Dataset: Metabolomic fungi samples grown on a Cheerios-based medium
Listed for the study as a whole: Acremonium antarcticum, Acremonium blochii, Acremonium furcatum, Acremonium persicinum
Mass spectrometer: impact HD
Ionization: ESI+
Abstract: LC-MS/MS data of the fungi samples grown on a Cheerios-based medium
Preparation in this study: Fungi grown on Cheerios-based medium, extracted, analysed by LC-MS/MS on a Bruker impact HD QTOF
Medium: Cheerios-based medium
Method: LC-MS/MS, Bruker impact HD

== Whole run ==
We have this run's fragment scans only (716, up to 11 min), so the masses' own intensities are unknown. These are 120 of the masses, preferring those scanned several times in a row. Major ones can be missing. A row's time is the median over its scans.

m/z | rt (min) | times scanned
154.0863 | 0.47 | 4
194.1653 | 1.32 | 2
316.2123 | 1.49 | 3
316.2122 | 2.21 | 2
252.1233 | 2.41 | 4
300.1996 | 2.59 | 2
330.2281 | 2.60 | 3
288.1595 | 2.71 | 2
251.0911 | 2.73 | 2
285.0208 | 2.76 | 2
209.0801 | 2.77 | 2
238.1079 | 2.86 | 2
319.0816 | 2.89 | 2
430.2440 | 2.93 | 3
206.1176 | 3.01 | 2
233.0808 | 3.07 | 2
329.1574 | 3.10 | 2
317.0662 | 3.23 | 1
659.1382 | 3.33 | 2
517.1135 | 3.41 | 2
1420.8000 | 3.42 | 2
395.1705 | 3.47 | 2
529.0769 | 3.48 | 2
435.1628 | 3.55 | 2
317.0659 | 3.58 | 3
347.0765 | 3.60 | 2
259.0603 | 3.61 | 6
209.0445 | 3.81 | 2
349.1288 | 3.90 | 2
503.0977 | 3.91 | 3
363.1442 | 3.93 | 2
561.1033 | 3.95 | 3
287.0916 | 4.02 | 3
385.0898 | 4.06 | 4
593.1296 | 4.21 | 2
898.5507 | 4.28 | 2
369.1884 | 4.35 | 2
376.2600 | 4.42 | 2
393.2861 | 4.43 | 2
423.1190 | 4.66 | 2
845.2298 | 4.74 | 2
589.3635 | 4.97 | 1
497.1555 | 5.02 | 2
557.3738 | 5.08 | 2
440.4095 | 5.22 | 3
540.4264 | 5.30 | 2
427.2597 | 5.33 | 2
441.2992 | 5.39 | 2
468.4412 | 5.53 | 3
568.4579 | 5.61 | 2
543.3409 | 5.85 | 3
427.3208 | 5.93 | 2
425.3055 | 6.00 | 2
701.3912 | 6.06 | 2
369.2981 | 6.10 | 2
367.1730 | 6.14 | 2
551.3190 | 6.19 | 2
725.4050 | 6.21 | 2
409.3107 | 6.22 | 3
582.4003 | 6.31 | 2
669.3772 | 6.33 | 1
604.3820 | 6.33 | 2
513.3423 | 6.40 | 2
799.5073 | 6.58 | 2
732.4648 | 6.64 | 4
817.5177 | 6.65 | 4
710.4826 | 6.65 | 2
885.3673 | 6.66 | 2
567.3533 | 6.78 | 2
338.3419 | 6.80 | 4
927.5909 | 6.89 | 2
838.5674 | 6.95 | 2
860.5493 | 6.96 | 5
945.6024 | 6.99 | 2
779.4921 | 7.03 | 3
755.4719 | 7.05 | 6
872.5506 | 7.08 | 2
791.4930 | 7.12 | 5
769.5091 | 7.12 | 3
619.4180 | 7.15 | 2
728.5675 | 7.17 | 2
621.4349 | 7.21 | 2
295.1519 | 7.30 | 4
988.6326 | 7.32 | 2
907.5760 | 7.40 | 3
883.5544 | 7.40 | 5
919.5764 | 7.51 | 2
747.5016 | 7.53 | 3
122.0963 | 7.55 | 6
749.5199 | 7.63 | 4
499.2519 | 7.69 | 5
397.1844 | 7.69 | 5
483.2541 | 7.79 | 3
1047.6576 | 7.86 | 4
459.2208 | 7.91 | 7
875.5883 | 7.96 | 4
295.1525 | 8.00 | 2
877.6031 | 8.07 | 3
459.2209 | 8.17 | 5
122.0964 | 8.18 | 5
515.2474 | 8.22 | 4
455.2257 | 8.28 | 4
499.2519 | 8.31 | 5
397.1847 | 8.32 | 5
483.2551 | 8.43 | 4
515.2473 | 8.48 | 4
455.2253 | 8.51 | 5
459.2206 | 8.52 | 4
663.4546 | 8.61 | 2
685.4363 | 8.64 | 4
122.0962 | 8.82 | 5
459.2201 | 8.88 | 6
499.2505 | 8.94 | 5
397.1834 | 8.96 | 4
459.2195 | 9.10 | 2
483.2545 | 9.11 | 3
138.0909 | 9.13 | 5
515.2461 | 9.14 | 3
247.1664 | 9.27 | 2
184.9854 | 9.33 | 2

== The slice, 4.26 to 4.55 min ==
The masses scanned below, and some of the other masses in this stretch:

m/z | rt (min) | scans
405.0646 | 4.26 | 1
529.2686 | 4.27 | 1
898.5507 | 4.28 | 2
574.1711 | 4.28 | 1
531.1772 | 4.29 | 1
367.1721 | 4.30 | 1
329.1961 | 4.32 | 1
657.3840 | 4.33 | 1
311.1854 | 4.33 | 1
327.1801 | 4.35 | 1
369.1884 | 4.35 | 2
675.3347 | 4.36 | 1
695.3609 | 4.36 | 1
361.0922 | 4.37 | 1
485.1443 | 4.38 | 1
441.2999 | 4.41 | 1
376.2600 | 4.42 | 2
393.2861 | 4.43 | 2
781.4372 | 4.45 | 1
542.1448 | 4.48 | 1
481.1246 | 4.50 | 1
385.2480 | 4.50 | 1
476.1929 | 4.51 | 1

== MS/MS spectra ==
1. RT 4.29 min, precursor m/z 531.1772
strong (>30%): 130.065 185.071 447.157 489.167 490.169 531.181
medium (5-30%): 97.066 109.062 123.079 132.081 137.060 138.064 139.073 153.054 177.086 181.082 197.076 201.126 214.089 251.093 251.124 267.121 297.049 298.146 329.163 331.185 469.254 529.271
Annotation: Fragments with one fitting formula: 153.054 C8H9O3+, 137.060 C8H9O2+, 130.065 C9H8N+. Possible markers: 130.065 (indole methylene).

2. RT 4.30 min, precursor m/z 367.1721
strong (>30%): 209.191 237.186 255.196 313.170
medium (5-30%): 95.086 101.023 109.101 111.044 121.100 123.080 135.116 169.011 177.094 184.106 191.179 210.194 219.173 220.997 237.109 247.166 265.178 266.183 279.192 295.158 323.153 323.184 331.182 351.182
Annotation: Fragments with one fitting formula: 135.116 C10H15+, 111.044 C6H7O2+, 109.101 C8H13+, 101.023 C4H5O3+, 95.086 C7H11+.

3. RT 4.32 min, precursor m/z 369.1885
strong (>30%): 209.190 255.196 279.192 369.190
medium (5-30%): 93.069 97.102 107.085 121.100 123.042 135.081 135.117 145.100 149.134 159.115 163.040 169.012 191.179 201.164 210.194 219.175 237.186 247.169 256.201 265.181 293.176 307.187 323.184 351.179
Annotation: Tentatively 3-Hydroxytetradecane-1,3,4-tricarboxylate, CCCCCCCCCCC(C(=O)O)C(O)(CCC(=O)O)C(=O)O or a related isomer (C17H30O7, [M+Na]+).
Peak assignments:
- 369.190 = precursor
- 307.187 = C16H28NaO4+
- 293.176 = C17H25O4+
- 279.192 = C15H28NaO3+
- 255.196 = C15H27O3+
- 247.169 = C16H23O2+
- 237.186 = C15H25O2+
- 219.175 = C15H23O+
- 209.190 = C14H25O+
- 201.164 = C15H21+
- 191.179 = C14H23+
- 145.100 = C11H13+
- 135.117 = C10H15+
- 135.081 = C9H11O+
- 121.100 = C9H13+
- 107.085 = C8H11+
- 97.102 = C7H13+
- 93.069 = C7H9+
Chance of each structure for C17H30O7 [M+Na]+:
- 3-Hydroxytetradecane-1,3,4-tricarboxylate, CCCCCCCCCCC(C(=O)O)C(O)(CCC(=O)O)C(=O)O (0.36)
- 2-hydroxytetradecane-1,2,3-tricarboxylic acid, CCCCCCCCCCCC(C(=O)O)C(O)(CC(=O)O)C(=O)O (0.12)
- other (0.52)

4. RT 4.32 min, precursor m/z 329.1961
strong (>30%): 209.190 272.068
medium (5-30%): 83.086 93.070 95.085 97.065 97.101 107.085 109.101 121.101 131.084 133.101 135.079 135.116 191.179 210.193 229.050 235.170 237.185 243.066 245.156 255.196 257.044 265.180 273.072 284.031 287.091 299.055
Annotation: Likely CCCCCCCCCCC(C(=O)O)C1(C(=O)O)CCC(=O)O1 or a close isomer (C17H28O6, [M+H]+).
Peak assignments:
- 265.180 = C16H25O3+
- 255.196 = C15H27O3+
- 237.185 = C15H25O2+
- 209.190 = C14H25O+
- 191.179 = C14H23+
- 135.116 = C10H15+
- 133.101 = C10H13+
- 131.084 = C10H11+
- 121.101 = C9H13+
- 109.101 = C8H13+
- 107.085 = C8H11+
- 97.101 = C7H13+
- 97.065 = C6H9O+
- 95.085 = C7H11+
- 93.070 = C7H9+
- 83.086 = C6H11+

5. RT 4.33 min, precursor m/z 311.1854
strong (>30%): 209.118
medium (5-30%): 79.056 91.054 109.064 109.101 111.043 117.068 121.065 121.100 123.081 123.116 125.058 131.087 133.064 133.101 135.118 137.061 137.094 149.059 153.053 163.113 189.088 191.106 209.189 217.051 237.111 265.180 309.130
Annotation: Likely formula C17H26O5 ([M+H]+, ion C17H27O5+).

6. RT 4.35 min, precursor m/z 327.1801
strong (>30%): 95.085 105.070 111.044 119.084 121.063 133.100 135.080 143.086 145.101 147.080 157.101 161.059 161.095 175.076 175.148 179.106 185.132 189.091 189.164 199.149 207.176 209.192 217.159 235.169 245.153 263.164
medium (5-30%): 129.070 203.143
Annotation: Likely formula C17H26O6 ([M+H]+, ion C17H27O6+).
Peak assignments:
- 263.164 = C16H23O3+
- 245.153 = C16H21O2+
- 235.169 = C15H23O2+
- 217.159 = C15H21O+
- 203.143 = C14H19O+
- 189.164 = C14H21+
- 185.132 = C14H17+
- 179.106 = C11H15O2+
- 175.148 = C13H19+
- 175.076 = C11H11O2+
- 161.095 = C11H13O+
- 157.101 = C12H13+
- 147.080 = C10H11O+
- 145.101 = C11H13+
- 143.086 = C11H11+
- 135.080 = C9H11O+
- 129.070 = C10H9+
- 111.044 = C6H7O2+
- 105.070 = C8H9+
- 95.085 = C7H11+
Chance of each structure for C17H26O6 [M+H]+:
- 2-(1-carboxyundec-10-enyl)-5-oxooxolane-2-carboxylic acid, C=CCCCCCCCCC(C(=O)O)C1(C(=O)O)CCC(=O)O1 (0.29)
- CCCCCCC1C=CC(C(C)C(=O)O)C(C(=O)O)C1C(=O)O (0.04)
- CCCCCCC1C=CC(CCC(=O)O)C(C(=O)O)C1C(=O)O (0.03)
- other (0.64)

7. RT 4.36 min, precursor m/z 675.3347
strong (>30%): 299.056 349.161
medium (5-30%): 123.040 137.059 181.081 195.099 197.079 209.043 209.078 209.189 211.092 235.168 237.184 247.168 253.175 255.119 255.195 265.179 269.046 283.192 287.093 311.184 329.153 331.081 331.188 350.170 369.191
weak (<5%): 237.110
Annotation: Elutes with scan 6, and together they fit one molecule, C17H26O6, as [M+H]+ there and [2M+Na]+ here. The ion is then C34H52NaO12+.
Peak assignments:
- 369.191 = C19H29O7+
- 350.170 = C17H27NaO6+•
- 349.161 = C17H26NaO6+
- 331.188 = C18H28NaO4+
- 331.081 = C17H15O7+
- 329.153 = C23H21O2+
- 299.056 = C16H11O6+
- 265.179 = C16H25O3+
- 255.195 = C15H27O3+
- 255.119 = C11H20NaO5+
- 247.168 = C16H23O2+
- 237.184 = C15H25O2+
- 237.110 = C11H18NaO4+
- 209.189 = C14H25O+
- 209.078 = C9H14NaO4+
- 197.079 = C8H14NaO4+
- 195.099 = C9H16NaO3+
- 137.059 = C8H9O2+

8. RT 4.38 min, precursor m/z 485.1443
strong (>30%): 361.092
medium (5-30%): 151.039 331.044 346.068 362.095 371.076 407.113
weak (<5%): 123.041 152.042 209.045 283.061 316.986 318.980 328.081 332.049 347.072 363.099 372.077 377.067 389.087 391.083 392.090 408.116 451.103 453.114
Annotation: Best ion formula, uncertain: C25H25O10+. This ion alone may not settle the call.
Peak assignments:
- 407.113 = C23H19O7+
- 371.076 = C19H15O8+
- 361.092 = C18H17O8+
- 346.068 = C17H14O8+•
- 331.044 = C16H11O8+
- 151.039 = C8H7O3+

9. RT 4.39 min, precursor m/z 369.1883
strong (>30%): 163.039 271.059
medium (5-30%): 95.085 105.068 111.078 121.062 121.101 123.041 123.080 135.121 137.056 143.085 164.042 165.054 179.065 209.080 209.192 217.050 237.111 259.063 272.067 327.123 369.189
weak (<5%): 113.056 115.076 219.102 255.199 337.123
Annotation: Tentatively 3-Hydroxytetradecane-1,3,4-tricarboxylate, CCCCCCCCCCC(C(=O)O)C(O)(CCC(=O)O)C(=O)O or a related isomer (C17H30O7, [M+Na]+). This scan alone may not settle the call.
Peak assignments:
- 369.189 = precursor
- 165.054 = C9H9O3+
- 163.039 = C9H7O3+
- 143.085 = C11H11+
- 123.080 = C8H11O+
- 121.101 = C9H13+
- 121.062 = C6H10NaO+
- 115.076 = C6H11O2+
- 111.078 = C5H12NaO+
- 95.085 = C7H11+
Chance of each structure for C17H30O7 [M+Na]+:
- 3-Hydroxytetradecane-1,3,4-tricarboxylate, CCCCCCCCCCC(C(=O)O)C(O)(CCC(=O)O)C(=O)O (0.27)
- 2-hydroxytetradecane-1,2,3-tricarboxylic acid, CCCCCCCCCCCC(C(=O)O)C(O)(CC(=O)O)C(=O)O (0.09)
- other (0.64)

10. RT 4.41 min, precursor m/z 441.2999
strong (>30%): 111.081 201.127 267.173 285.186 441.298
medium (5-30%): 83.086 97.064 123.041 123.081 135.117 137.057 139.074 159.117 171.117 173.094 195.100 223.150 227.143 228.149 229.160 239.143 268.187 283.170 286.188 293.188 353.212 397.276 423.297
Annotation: Best ion formula, uncertain: C28H41O4+.

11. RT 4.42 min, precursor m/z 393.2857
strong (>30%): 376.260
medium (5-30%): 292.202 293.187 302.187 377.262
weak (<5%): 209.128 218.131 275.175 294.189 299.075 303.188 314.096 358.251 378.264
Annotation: [M+NH4]+ of C21H33N3O3; best candidate, uncertain: CC(C)(C)C(=O)Nc1cc(NC(=O)C(C)(C)C)cc(NC(=O)C(C)(C)C)c1. Likely class: Benzene and substituted derivatives.
Peak assignments:
- 376.260 = C21H34N3O3+
- 302.187 = C19H26O3+•
- 292.202 = C16H26N3O2+
- 209.128 = C11H17N2O2+
Chance of each structure for C21H33N3O3 [M+NH4]+:
- CC(C)(C)C(=O)Nc1cc(NC(=O)C(C)(C)C)cc(NC(=O)C(C)(C)C)c1 (0.67)
- N-[3,5-bis(2-methylbutanoylamino)phenyl]-2-methylbutanamide, CCC(C)C(=O)Nc1cc(NC(=O)C(C)CC)cc(NC(=O)C(C)CC)c1 (0.05)
- other (0.28)

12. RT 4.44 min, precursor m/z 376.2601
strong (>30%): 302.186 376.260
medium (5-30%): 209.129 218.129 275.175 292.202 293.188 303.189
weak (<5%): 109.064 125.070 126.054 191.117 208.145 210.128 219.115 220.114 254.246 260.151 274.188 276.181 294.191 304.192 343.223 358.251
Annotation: Appears at about the same time as scan 11, and the two masses fit one molecule, C21H33N3O3, as [M+NH4]+ there and [M+H]+ here. The ion is then C21H34N3O3+.
Peak assignments:
- 376.260 = precursor
- 302.186 = C17H24N3O2+
- 293.188 = C19H23N3+•
- 292.202 = C16H26N3O2+
- 275.175 = C16H23N2O2+
- 218.129 = C12H16N3O+
- 209.129 = C11H17N2O2+
- 208.145 = C11H18N3O+
- 191.117 = C11H15N2O+
- 126.054 = C6H8NO2+

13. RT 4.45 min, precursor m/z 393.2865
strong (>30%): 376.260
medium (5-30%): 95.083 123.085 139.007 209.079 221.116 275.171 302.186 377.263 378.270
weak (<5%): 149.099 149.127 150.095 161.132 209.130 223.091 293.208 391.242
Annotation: [M+NH4]+ of C21H33N3O3; best candidate, uncertain: CC(C)(C)C(=O)Nc1cc(NC(=O)C(C)(C)C)cc(NC(=O)C(C)(C)C)c1. Likely class: Benzene and substituted derivatives.
Peak assignments:
- 376.260 = C21H34N3O3+
- 302.186 = C19H26O3+•
- 221.116 = C13H17O3+
- 161.132 = C12H17+
Chance of each structure for C21H33N3O3 [M+NH4]+:
- CC(C)(C)C(=O)Nc1cc(NC(=O)C(C)(C)C)cc(NC(=O)C(C)(C)C)c1 (0.62)
- N-[3,5-bis(2-methylbutanoylamino)phenyl]-2-methylbutanamide, CCC(C)C(=O)Nc1cc(NC(=O)C(C)CC)cc(NC(=O)C(C)CC)c1 (0.05)
- other (0.33)

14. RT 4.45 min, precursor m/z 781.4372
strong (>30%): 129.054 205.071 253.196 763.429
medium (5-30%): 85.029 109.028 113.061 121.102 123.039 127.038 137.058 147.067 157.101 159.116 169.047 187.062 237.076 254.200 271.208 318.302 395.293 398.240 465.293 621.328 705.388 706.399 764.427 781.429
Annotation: Likely formula C41H64O14 ([M+H]+, ion C41H65O14+).

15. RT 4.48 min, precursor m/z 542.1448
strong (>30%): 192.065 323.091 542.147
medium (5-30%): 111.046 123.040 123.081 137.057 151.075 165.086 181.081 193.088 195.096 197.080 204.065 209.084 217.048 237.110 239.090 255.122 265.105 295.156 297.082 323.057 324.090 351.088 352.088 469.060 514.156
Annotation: Fragments with one fitting formula: 151.075 C9H11O2+, 123.081 C8H11O+.

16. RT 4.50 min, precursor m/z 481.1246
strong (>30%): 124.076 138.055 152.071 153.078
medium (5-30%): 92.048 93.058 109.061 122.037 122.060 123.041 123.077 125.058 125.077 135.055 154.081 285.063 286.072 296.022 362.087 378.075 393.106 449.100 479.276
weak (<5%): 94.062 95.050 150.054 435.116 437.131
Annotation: Fragments with one fitting formula: 152.071 C8H10NO2+, 138.055 C7H8NO2+, 124.076 C7H10NO+, 122.060 C7H8NO+.

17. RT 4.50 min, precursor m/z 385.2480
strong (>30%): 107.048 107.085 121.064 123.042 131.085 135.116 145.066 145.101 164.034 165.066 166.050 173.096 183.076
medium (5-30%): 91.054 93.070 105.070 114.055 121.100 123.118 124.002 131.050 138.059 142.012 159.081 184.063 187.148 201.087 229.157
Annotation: Candidate ion formulas, none certain: C23H33N2O3+ 0.13. Fragments with one fitting formula: 145.101 C11H13+, 135.116 C10H15+, 131.085 C10H11+, 114.055 C5H8NO2+, 107.085 C8H11+, 105.070 C8H9+, 93.070 C7H9+, 91.054 C7H7+. Possible markers: 91.054 (benzyl or tropylium).

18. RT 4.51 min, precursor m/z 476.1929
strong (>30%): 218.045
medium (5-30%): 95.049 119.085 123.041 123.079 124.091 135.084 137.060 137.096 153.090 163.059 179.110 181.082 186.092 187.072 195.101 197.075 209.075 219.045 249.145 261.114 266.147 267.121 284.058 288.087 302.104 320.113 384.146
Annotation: Fragments with one fitting formula: 137.096 C9H13O+, 119.085 C9H11+, 95.049 C6H7O+.

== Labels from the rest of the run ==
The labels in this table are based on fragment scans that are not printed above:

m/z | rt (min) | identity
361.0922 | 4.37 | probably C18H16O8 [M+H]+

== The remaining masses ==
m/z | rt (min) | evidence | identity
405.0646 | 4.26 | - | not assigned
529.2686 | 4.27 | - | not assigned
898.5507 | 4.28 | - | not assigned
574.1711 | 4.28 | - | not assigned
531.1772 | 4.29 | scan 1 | not assigned
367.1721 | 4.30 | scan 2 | not assigned
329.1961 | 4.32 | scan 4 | likely CCCCCCCCCCC(C(=O)O)C1(C(=O)O)CCC(=O)O1 or an isomer, C17H28O6 [M+H]+
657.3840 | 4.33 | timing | probably [2M+H]+ of the molecule that gives 329.1961 (likely CCCCCCCCCCC(C(=O)O)C1(C(=O)O)CCC(=O)O1 or an isomer)
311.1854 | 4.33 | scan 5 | probably C17H26O5 [M+H]+
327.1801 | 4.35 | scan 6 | probably C17H26O6 [M+H]+
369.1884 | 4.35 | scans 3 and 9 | tentatively 3-Hydroxytetradecane-1,3,4-tricarboxylate or an isomer, C17H30O7 [M+Na]+
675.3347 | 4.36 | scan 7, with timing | probably [2M+Na]+ of the molecule that gives 327.1801 (C17H26O6)
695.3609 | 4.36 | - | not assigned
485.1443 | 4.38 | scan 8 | tentatively C25H25O10+
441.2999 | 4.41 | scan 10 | tentatively C28H41O4+
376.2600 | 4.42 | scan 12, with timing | probably [M+H]+ of the molecule that gives 393.2861 (C21H33N3O3), usually a lab contaminant
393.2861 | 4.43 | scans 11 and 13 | tentatively CC(C)(C)C(=O)Nc1cc(NC(=O)C(C)(C)C)cc(NC(=O)C(C)(C)C)c1, C21H33N3O3 [M+NH4]+, usually a lab contaminant
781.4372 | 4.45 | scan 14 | probably C41H64O14 [M+H]+
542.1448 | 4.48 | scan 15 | not assigned
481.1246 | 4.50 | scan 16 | not assigned
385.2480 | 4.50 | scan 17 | not assigned
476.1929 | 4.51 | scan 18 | not assigned

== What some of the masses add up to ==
- At 4.32 min, 2 masses probably come from one molecule, likely CCCCCCCCCCC(C(=O)O)C1(C(=O)O)CCC(=O)O1 or an isomer (C17H28O6): 329.1961 [M+H]+ and 657.3840 [2M+H]+.
- At 4.35 min, 2 masses probably come from one molecule, C17H26O6: 327.1801 [M+H]+ and 675.3347 [2M+Na]+.
- At 4.43 min, 2 masses probably come from one molecule, tentatively CC(C)(C)C(=O)Nc1cc(NC(=O)C(C)(C)C)cc(NC(=O)C(C)(C)C)c1 (C21H33N3O3), usually a lab contaminant: 393.2861 [M+NH4]+ and 376.2600 [M+H]+.